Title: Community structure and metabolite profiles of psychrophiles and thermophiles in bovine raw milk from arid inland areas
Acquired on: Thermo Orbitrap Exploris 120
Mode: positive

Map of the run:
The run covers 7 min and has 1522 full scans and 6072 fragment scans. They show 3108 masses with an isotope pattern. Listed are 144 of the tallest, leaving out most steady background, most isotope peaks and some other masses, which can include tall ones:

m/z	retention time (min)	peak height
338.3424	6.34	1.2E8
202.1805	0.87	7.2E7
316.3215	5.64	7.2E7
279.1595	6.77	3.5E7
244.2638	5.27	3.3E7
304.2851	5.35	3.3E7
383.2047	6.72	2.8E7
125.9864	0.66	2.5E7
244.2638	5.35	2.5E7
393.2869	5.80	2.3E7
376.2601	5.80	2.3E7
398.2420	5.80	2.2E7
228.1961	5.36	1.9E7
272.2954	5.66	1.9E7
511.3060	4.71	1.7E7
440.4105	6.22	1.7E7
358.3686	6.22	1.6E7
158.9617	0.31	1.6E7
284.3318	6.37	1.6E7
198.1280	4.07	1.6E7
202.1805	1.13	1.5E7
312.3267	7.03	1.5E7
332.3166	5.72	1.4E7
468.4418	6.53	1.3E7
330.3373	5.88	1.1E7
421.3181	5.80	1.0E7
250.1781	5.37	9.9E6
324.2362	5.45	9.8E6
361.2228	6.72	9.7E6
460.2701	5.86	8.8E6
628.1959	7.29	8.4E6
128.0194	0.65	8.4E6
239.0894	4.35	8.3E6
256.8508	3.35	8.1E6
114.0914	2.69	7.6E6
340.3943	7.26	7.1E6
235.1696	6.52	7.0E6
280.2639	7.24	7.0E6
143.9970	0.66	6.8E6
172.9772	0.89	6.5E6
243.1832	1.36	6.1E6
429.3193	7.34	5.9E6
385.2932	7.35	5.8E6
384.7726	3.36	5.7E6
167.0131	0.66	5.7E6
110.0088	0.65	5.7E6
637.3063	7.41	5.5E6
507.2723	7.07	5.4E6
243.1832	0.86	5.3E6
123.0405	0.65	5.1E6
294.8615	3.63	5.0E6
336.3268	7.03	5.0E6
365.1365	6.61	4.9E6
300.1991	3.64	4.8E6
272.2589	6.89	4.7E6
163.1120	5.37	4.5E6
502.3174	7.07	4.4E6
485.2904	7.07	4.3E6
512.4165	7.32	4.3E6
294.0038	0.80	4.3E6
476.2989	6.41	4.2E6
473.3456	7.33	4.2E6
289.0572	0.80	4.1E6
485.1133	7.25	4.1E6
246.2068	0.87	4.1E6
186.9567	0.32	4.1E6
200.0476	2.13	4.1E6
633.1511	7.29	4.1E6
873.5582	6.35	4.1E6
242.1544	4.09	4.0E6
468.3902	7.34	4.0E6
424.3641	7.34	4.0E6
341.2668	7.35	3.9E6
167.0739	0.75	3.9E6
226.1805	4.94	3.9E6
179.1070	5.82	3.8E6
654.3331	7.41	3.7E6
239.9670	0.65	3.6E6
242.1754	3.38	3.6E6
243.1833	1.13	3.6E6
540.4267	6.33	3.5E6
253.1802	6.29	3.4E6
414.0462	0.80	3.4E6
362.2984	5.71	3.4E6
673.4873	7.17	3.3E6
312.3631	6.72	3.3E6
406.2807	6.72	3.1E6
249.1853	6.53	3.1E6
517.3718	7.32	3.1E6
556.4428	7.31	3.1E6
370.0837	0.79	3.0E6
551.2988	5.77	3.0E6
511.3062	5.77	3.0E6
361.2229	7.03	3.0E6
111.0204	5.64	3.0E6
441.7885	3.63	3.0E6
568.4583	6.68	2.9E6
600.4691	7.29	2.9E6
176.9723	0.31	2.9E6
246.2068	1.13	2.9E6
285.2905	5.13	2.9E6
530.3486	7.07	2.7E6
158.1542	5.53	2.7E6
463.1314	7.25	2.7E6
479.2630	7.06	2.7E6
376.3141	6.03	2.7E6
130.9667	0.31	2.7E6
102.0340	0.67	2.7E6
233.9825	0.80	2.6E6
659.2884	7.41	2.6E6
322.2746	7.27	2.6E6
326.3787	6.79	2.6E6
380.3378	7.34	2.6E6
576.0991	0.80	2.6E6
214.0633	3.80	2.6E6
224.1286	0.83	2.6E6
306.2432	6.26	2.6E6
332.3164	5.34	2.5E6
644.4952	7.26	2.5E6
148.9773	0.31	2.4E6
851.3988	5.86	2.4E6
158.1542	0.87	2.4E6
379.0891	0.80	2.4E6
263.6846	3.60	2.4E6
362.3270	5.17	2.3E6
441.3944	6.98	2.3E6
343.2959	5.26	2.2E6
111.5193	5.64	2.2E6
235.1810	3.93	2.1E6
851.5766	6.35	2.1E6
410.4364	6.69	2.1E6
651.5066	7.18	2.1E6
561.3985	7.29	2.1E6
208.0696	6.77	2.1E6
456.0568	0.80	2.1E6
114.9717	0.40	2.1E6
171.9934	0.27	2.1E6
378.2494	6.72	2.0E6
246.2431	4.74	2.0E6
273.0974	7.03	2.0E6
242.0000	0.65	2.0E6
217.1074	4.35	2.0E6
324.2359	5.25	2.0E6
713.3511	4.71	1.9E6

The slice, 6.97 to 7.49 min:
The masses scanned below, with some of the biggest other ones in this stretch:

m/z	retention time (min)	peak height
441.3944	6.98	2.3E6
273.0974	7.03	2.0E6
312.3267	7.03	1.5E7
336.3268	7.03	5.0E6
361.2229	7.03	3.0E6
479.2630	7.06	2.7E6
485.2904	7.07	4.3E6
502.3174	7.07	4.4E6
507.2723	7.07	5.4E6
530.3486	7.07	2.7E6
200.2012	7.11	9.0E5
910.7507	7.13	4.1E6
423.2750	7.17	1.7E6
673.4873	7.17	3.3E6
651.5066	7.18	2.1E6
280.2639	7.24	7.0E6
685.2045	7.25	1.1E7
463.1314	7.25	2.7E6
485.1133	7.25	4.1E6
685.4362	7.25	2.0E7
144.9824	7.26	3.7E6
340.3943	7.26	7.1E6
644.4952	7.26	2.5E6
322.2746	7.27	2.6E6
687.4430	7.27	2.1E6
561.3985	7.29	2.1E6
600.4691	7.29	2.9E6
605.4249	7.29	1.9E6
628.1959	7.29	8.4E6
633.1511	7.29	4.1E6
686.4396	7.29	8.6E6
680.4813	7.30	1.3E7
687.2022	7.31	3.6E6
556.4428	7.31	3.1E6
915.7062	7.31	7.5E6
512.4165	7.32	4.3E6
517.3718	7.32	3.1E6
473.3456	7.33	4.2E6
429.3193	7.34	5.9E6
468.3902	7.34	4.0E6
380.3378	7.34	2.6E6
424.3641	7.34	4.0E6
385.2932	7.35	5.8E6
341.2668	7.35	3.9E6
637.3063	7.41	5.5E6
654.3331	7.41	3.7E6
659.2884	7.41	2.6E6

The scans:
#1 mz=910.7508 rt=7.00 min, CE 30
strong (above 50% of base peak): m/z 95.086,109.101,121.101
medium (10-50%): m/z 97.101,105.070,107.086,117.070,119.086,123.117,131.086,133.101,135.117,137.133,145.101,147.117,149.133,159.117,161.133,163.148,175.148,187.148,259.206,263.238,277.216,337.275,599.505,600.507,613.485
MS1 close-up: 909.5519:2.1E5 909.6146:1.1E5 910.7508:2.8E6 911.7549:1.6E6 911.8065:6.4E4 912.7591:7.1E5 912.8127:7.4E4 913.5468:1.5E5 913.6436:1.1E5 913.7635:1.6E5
Best ion formula, uncertain: C57H100NO7+.
Annotated peaks: 95.086 C7H11+ | 97.101 C7H13+ | 105.070 C8H9+ | 107.086 C8H11+ | 109.101 C8H13+ | 117.070 C9H9+ | 119.086 C9H11+ | 121.101 C9H13+ | 123.117 C9H15+ | 131.086 C10H11+ | 133.101 C10H13+ | 135.117 C10H15+ | 137.133 C10H17+ | 145.101 C11H13+ | 147.117 C11H15+ | 149.133 C11H17+ | 159.117 C12H15+ | 161.133 C12H17+ | 163.148 C12H19+ | 175.148 C13H19+ | 187.148 C14H19+ | 259.206 C18H27O+ | 263.238 C18H31O+ | 277.216 C18H29O2+ | 337.275 C21H37O3+ | 599.505 C39H67O4+ | 613.485 C39H65O5+

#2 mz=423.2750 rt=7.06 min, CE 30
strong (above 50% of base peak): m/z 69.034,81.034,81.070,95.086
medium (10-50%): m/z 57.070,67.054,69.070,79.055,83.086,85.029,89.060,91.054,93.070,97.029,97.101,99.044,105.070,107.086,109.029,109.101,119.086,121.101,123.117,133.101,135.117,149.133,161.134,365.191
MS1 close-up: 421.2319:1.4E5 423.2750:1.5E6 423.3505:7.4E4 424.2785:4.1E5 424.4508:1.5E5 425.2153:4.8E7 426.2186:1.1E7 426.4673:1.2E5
Composition C24H39O6+; not identified further. Estimated probability 0.98.
Annotated peaks: 57.070 C4H9+ | 67.054 C5H7+ | 69.034 C4H5O+ | 69.070 C5H9+ | 79.055 C6H7+ | 81.034 C5H5O+ | 81.070 C6H9+ | 83.086 C6H11+ | 85.029 C4H5O2+ | 91.054 C7H7+ | 93.070 C7H9+ | 95.086 C7H11+ | 97.029 C5H5O2+ | 97.101 C7H13+ | 99.044 C5H7O2+ | 105.070 C8H9+ | 107.086 C8H11+ | 109.029 C6H5O2+ | 109.101 C8H13+ | 119.086 C9H11+ | 121.101 C9H13+ | 123.117 C9H15+ | 133.101 C10H13+ | 135.117 C10H15+ | 149.133 C11H17+ | 161.134 C12H17+

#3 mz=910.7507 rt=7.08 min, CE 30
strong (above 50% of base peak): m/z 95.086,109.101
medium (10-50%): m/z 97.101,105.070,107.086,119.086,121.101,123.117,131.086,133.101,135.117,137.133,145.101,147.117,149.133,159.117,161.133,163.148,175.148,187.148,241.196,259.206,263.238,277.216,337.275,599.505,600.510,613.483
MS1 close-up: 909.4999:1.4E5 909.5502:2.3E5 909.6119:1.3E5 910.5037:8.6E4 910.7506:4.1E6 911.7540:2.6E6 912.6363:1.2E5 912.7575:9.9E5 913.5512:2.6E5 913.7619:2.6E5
Best ion formula, uncertain: C57H100NO7+.
Annotated peaks: 95.086 C7H11+ | 97.101 C7H13+ | 105.070 C8H9+ | 107.086 C8H11+ | 109.101 C8H13+ | 119.086 C9H11+ | 121.101 C9H13+ | 123.117 C9H15+ | 131.086 C10H11+ | 133.101 C10H13+ | 135.117 C10H15+ | 137.133 C10H17+ | 145.101 C11H13+ | 147.117 C11H15+ | 149.133 C11H17+ | 159.117 C12H15+ | 161.133 C12H17+ | 163.148 C12H19+ | 175.148 C13H19+ | 187.148 C14H19+ | 241.196 C18H25+ | 259.206 C18H27O+ | 263.238 C18H31O+ | 277.216 C18H29O2+ | 599.505 C39H67O4+ | 613.483 C39H65O5+

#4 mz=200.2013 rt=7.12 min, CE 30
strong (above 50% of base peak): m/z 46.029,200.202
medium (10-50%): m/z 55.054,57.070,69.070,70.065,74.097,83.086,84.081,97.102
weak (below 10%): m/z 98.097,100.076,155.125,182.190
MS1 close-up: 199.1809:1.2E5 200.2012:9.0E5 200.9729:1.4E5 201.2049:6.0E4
Ion C12H26NO+, likely [M+H]+ of C12H25NO; structure open. Estimated probability 0.82.
Annotated peaks: 46.029 CH4NO+ (loss of C11H22) | 55.054 C4H7+ (loss of C8H19NO) | 57.070 C4H9+ (loss of C8H17NO) | 69.070 C5H9+ (loss of C7H17NO) | 70.065 C4H8N+ (loss of C8H18O) | 74.097 C4H12N+ (loss of C8H14O) | 83.086 C6H11+ (loss of C6H15NO) | 84.081 C5H10N+ (loss of C7H16O) | 97.102 C7H13+ (loss of C5H13NO) | 98.097 C6H12N+ (loss of C6H14O) | 100.076 C5H10NO+ (loss of C7H16) | 182.190 C12H24N+ (loss of H2O) | 200.202 C12H26NO+ (precursor)

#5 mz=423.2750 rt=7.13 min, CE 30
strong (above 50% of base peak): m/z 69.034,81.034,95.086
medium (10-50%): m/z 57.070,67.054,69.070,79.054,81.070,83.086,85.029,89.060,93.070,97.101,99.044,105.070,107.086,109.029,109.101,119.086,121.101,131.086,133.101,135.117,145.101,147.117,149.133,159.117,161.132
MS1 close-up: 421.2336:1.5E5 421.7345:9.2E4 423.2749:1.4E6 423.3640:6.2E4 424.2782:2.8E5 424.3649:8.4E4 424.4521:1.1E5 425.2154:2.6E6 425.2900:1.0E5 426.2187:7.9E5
Composition C24H39O6+; not identified further. Estimated probability 0.98.
Annotated peaks: 57.070 C4H9+ | 67.054 C5H7+ | 69.034 C4H5O+ | 69.070 C5H9+ | 79.054 C6H7+ | 81.034 C5H5O+ | 81.070 C6H9+ | 83.086 C6H11+ | 85.029 C4H5O2+ | 93.070 C7H9+ | 95.086 C7H11+ | 97.101 C7H13+ | 99.044 C5H7O2+ | 105.070 C8H9+ | 107.086 C8H11+ | 109.029 C6H5O2+ | 109.101 C8H13+ | 119.086 C9H11+ | 121.101 C9H13+ | 131.086 C10H11+ | 133.101 C10H13+ | 135.117 C10H15+ | 145.101 C11H13+ | 147.117 C11H15+ | 149.133 C11H17+ | 159.117 C12H15+ | 161.132 C12H17+

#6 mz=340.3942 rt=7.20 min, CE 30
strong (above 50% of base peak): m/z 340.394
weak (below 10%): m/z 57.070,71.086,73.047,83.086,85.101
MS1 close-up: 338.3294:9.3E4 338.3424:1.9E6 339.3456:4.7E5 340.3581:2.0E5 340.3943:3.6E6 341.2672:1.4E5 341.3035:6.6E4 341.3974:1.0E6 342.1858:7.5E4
Composition C23H50N+; not identified further. Estimated probability 0.95. Likely class: Organonitrogen compounds.
Annotated peaks: 57.070 C4H9+ | 71.086 C5H11+ | 83.086 C6H11+ | 85.101 C6H13+ | 340.394 C23H50N+ (precursor)

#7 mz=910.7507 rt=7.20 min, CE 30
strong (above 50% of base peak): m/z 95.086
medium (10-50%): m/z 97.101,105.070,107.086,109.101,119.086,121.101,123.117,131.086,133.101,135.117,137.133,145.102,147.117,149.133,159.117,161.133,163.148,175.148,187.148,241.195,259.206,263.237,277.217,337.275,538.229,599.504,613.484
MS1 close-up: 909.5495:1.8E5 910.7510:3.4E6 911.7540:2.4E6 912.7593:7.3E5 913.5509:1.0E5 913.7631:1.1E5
Best ion formula, uncertain: C57H100NO7+.
Annotated peaks: 95.086 C7H11+ | 97.101 C7H13+ | 105.070 C8H9+ | 107.086 C8H11+ | 109.101 C8H13+ | 119.086 C9H11+ | 121.101 C9H13+ | 123.117 C9H15+ | 131.086 C10H11+ | 133.101 C10H13+ | 135.117 C10H15+ | 137.133 C10H17+ | 145.102 C11H13+ | 147.117 C11H15+ | 149.133 C11H17+ | 159.117 C12H15+ | 161.133 C12H17+ | 163.148 C12H19+ | 175.148 C13H19+ | 187.148 C14H19+ | 241.195 C18H25+ | 259.206 C18H27O+ | 263.237 C18H31O+ | 277.217 C18H29O2+ | 337.275 C21H37O3+ | 599.504 C39H67O4+ | 613.484 C39H65O5+

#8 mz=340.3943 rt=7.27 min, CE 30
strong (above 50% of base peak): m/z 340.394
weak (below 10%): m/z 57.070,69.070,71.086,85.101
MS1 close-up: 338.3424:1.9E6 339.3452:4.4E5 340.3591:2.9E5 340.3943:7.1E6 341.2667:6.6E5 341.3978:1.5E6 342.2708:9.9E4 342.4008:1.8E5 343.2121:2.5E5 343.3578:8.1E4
Composition C23H50N+; not identified further. Estimated probability 0.95. Likely class: Organonitrogen compounds.
Annotated peaks: 57.070 C4H9+ | 69.070 C5H9+ | 71.086 C5H11+ | 85.101 C6H13+ | 340.394 C23H50N+ (precursor)

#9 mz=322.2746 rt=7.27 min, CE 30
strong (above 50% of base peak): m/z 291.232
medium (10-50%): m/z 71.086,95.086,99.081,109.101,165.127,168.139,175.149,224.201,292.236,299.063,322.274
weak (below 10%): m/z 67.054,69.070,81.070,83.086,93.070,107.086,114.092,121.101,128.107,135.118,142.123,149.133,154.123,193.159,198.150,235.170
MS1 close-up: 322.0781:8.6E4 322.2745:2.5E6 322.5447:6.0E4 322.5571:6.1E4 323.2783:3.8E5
Ion C20H36NO2+, likely [M+H]+ of C20H35NO2; structure open. Estimated probability 0.90.
Annotated peaks: 67.054 C5H7+ | 69.070 C5H9+ | 71.086 C5H11+ | 81.070 C6H9+ | 83.086 C6H11+ | 93.070 C7H9+ | 95.086 C7H11+ | 99.081 C6H11O+ | 107.086 C8H11+ | 109.101 C8H13+ | 114.092 C6H12NO+ | 121.101 C9H13+ | 128.107 C7H14NO+ (loss of C13H22O) | 135.118 C10H15+ (loss of C10H21NO2) | 142.123 C8H16NO+ (loss of C12H20O) | 149.133 C11H17+ (loss of C9H19NO2) | 154.123 C9H16NO+ (loss of C11H20O) | 165.127 C11H17O+ (loss of C9H19NO) | 168.139 C10H18NO+ (loss of C10H18O) | 175.149 C13H19+ (loss of C7H17NO2) | 193.159 C13H21O+ (loss of C7H15NO) | 198.150 C11H20NO2+ (loss of C9H16) | 224.201 C14H26NO+ (loss of C6H10O) | 235.170 C15H23O2+ (loss of C5H13N) | 291.232 C19H31O2+ (loss of CH5N) | 322.274 C20H36NO2+ (precursor)
Candidates for C20H35NO2 [M+H]+, with the chance of each: CCCCCc1cc(C)c(CCCCCCCCC(=O)NC)o1 (in silico) 0.10 | none of these 0.90

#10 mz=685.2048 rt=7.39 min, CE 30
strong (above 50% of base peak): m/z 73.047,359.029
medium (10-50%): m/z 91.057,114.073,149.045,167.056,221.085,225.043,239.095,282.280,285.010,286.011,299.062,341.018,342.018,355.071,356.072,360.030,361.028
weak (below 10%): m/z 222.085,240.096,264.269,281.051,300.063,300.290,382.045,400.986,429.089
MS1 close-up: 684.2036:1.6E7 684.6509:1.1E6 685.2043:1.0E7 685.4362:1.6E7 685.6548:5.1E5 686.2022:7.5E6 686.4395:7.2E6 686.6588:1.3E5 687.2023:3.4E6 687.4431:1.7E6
Likely siloxane background ion. Estimated probability 0.95. The spectrum may be mixed.

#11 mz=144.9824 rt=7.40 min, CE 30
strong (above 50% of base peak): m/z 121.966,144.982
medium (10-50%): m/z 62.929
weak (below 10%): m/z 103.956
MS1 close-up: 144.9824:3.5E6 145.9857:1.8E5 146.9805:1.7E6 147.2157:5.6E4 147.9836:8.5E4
Likely inorganic or metal-containing ion. Estimated probability 0.80.

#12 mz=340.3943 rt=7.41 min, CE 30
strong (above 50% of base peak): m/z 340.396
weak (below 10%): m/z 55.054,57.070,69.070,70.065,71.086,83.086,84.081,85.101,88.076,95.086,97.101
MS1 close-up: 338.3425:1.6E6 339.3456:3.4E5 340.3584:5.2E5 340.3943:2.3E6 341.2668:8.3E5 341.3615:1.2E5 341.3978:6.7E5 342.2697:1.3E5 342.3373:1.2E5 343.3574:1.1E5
Composition C23H50N+; not identified further. This scan alone may not settle the call. Estimated probability 0.93.
Annotated peaks: 55.054 C4H7+ | 57.070 C4H9+ | 69.070 C5H9+ | 71.086 C5H11+ | 83.086 C6H11+ | 85.101 C6H13+ | 97.101 C7H13+ | 340.396 C23H50N+ (precursor)

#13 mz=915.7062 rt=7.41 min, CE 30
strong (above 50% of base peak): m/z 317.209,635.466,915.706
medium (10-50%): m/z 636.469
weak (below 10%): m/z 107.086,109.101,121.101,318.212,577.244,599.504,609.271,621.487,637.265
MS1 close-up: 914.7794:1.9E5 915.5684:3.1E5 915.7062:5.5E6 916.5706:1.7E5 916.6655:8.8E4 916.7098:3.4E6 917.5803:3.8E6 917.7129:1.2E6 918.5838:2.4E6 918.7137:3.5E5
Best ion formula, uncertain: C57H96NaO7+. Estimated probability 0.68.
Annotated peaks: 109.101 C8H13+ | 317.209 C18H30NaO3+ | 599.504 C39H67O4+ | 621.487 C39H66NaO4+ | 635.466 C39H64NaO5+ | 915.706 C57H96NaO7+ (precursor)

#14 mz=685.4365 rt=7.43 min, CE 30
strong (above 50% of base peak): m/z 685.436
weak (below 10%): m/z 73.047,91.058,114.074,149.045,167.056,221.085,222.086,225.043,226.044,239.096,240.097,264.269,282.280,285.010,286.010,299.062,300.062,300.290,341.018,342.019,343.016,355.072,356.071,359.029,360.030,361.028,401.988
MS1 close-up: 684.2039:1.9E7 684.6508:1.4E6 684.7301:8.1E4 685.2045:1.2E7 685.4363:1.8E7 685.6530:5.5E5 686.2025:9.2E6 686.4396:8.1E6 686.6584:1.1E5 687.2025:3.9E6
Likely siloxane background ion. Estimated probability 0.95. The spectrum may be mixed.

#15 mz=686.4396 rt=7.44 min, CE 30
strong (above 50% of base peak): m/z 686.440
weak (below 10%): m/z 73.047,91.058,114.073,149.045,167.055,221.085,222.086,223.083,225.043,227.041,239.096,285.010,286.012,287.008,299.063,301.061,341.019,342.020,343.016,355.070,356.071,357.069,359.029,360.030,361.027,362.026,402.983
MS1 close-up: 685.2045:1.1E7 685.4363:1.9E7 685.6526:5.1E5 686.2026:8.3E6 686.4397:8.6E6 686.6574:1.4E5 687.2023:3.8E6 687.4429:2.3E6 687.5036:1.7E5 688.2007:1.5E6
Likely siloxane background ion. Estimated probability 0.95. The spectrum may be mixed.

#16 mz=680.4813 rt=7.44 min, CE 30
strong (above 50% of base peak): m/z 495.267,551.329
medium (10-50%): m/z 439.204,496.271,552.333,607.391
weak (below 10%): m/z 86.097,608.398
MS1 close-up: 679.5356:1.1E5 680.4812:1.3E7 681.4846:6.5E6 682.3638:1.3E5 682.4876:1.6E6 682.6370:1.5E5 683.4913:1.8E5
Tentatively Tris(2,4-di-tert-butylphenyl)phosphate, CC(C)(C)c1ccc(OP(=O)(Oc2ccc(C(C)(C)C)cc2C(C)(C)C)Oc2ccc(C(C)(C)C)cc2C(C)(C)C)c(C(C)(C)C)c1 or a related isomer (C42H63O4P, [M+NH4]+). Estimated probability 0.65.
Annotated peaks: 439.204 C26H32O4P+ | 495.267 C30H40O4P+ (loss of C12H27N) | 551.329 C34H48O4P+ (loss of C8H19N) | 607.391 C38H56O4P+ (loss of C4H11N)
Candidates for C42H63O4P [M+NH4]+, with the chance of each: Tris(2,4-di-tert-butylphenyl)phosphate, CC(C)(C)c1ccc(OP(=O)(Oc2ccc(C(C)(C)C)cc2C(C)(C)C)Oc2ccc(C(C)(C)C)cc2C(C)(C)C)c(C(C)(C)C)c1 0.43 | tris(3,5-ditert-butylphenyl) phosphate, CC(C)(C)c1cc(OP(=O)(Oc2cc(C(C)(C)C)cc(C(C)(C)C)c2)Oc2cc(C(C)(C)C)cc(C(C)(C)C)c2)cc(C(C)(C)C)c1 0.05 | none of these 0.52

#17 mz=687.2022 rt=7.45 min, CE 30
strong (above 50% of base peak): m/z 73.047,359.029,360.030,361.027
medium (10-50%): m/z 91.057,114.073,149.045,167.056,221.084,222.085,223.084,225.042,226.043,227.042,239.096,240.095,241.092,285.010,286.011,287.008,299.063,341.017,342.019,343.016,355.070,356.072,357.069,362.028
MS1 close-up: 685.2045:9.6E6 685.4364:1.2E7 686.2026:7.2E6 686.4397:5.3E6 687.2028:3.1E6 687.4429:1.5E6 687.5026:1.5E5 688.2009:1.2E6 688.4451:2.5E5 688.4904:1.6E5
Likely siloxane background ion. Estimated probability 0.95. The spectrum may be mixed.

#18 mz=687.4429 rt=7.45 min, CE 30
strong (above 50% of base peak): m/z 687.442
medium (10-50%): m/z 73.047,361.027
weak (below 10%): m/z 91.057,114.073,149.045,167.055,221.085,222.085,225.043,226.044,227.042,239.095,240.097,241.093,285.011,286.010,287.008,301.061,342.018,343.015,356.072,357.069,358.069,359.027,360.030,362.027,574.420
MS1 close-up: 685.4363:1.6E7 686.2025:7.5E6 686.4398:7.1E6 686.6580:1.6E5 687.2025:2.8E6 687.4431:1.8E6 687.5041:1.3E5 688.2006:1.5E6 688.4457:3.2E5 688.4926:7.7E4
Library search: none. No formula scored well. By mass alone: 149.045 C5H9O5+. The spectrum may be mixed.

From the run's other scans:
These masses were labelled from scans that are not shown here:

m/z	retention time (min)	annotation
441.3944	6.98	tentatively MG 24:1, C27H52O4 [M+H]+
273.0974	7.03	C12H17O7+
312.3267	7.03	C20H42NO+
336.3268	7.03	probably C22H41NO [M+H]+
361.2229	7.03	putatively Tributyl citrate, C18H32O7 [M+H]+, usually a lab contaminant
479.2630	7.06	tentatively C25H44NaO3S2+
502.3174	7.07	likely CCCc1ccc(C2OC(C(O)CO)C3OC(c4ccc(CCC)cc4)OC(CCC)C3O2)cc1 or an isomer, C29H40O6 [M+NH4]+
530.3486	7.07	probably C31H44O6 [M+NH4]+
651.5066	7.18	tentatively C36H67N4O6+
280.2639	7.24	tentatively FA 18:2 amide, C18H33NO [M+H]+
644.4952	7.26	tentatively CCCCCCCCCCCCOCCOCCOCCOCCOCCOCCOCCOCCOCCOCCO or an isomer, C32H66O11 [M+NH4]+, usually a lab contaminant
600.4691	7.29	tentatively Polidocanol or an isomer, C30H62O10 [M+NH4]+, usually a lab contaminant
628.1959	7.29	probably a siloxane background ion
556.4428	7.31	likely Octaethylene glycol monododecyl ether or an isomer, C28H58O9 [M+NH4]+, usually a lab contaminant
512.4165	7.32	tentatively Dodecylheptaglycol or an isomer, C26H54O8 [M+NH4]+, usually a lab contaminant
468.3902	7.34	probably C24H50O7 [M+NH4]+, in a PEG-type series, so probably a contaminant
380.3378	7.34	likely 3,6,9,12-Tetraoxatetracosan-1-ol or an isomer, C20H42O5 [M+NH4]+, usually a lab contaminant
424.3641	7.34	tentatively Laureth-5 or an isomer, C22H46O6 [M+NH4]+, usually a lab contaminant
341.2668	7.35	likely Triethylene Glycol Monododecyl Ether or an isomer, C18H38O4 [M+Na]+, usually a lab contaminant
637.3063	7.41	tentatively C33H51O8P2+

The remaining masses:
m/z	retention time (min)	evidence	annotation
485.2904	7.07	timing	probably [M+H]+ of the molecule that gives 502.3174 (C29H40O6)
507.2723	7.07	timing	probably [M+Na]+ of the molecule that gives 502.3174 (C29H40O6)
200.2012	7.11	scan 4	probably C12H25NO [M+H]+
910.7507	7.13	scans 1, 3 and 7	tentatively C57H100NO7+
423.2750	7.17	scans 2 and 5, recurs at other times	C24H39O6+ (perhaps background, or a peak's tail)
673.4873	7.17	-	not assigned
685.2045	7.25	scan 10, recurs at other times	probably a siloxane background ion (perhaps background, or a peak's tail)
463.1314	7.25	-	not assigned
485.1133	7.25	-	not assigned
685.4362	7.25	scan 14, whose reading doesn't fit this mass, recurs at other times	not assigned (perhaps background, or a peak's tail)
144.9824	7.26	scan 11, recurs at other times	probably an inorganic or metal-containing ion (perhaps background, or a peak's tail)
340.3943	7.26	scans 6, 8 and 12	C23H50N+
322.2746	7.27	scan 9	probably C20H35NO2 [M+H]+
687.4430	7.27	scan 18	not assigned
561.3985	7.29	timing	probably [M+Na]+ of the molecule that gives 556.4428 (likely Octaethylene glycol monododecyl ether or an isomer), usually a lab contaminant
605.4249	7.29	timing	probably [M+Na]+ of the molecule that gives 600.4691 (tentatively Polidocanol or an isomer), usually a lab contaminant
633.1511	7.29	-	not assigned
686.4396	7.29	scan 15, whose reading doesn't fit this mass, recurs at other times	not assigned (perhaps background, or a peak's tail)
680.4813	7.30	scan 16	tentatively Tris(2,4-di-tert-butylphenyl)phosphate or an isomer, C42H63O4P [M+NH4]+, usually a lab contaminant
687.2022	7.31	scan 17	probably a siloxane background ion
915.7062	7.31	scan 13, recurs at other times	tentatively C57H96NaO7+ (perhaps background, or a peak's tail)
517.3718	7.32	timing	probably [M+Na]+ of the molecule that gives 512.4165 (tentatively Dodecylheptaglycol or an isomer), usually a lab contaminant
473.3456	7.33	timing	probably [M+Na]+ of the molecule that gives 468.3902 (C24H50O7), in a PEG-type series, so probably a contaminant
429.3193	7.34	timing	probably [M+Na]+ of the molecule that gives 424.3641 (tentatively Laureth-5 or an isomer), usually a lab contaminant
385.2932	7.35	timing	probably [M+Na]+ of the molecule that gives 380.3378 (likely 3,6,9,12-Tetraoxatetracosan-1-ol or an isomer), usually a lab contaminant
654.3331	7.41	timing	probably [M+NH4]+ of the molecule that gives 637.3063 (tentatively C33H50O8P2)
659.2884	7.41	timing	probably [M+Na]+ of the molecule that gives 637.3063 (tentatively C33H50O8P2)

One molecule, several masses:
- At 7.07 min, 3 masses probably come from one molecule, likely CCCc1ccc(C2OC(C(O)CO)C3OC(c4ccc(CCC)cc4)OC(CCC)C3O2)cc1 or an isomer (C29H40O6): 502.3174 [M+NH4]+, 485.2904 [M+H]+ and 507.2723 [M+Na]+.
- At 7.29 min, 2 masses probably come from one molecule, tentatively Polidocanol or an isomer (C30H62O10), usually a lab contaminant: 600.4691 [M+NH4]+ and 605.4249 [M+Na]+.
- At 7.31 min, 2 masses probably come from one molecule, likely Octaethylene glycol monododecyl ether or an isomer (C28H58O9), usually a lab contaminant: 556.4428 [M+NH4]+ and 561.3985 [M+Na]+.
- At 7.32 min, 2 masses probably come from one molecule, tentatively Dodecylheptaglycol or an isomer (C26H54O8), usually a lab contaminant: 512.4165 [M+NH4]+ and 517.3718 [M+Na]+.
- At 7.34 min, 2 masses probably come from one molecule, C24H50O7, in a PEG-type series, so probably a contaminant: 468.3902 [M+NH4]+ and 473.3456 [M+Na]+.
- At 7.34 min, 2 masses probably come from one molecule, likely 3,6,9,12-Tetraoxatetracosan-1-ol or an isomer (C20H42O5), usually a lab contaminant: 380.3378 [M+NH4]+ and 385.2932 [M+Na]+.
- At 7.34 min, 2 masses probably come from one molecule, tentatively Laureth-5 or an isomer (C22H46O6), usually a lab contaminant: 424.3641 [M+NH4]+ and 429.3193 [M+Na]+.
- At 7.41 min, 3 masses probably come from one molecule, C33H50O8P2: 637.3063 [M+H]+, 659.2884 [M+Na]+ and 654.3331 [M+NH4]+.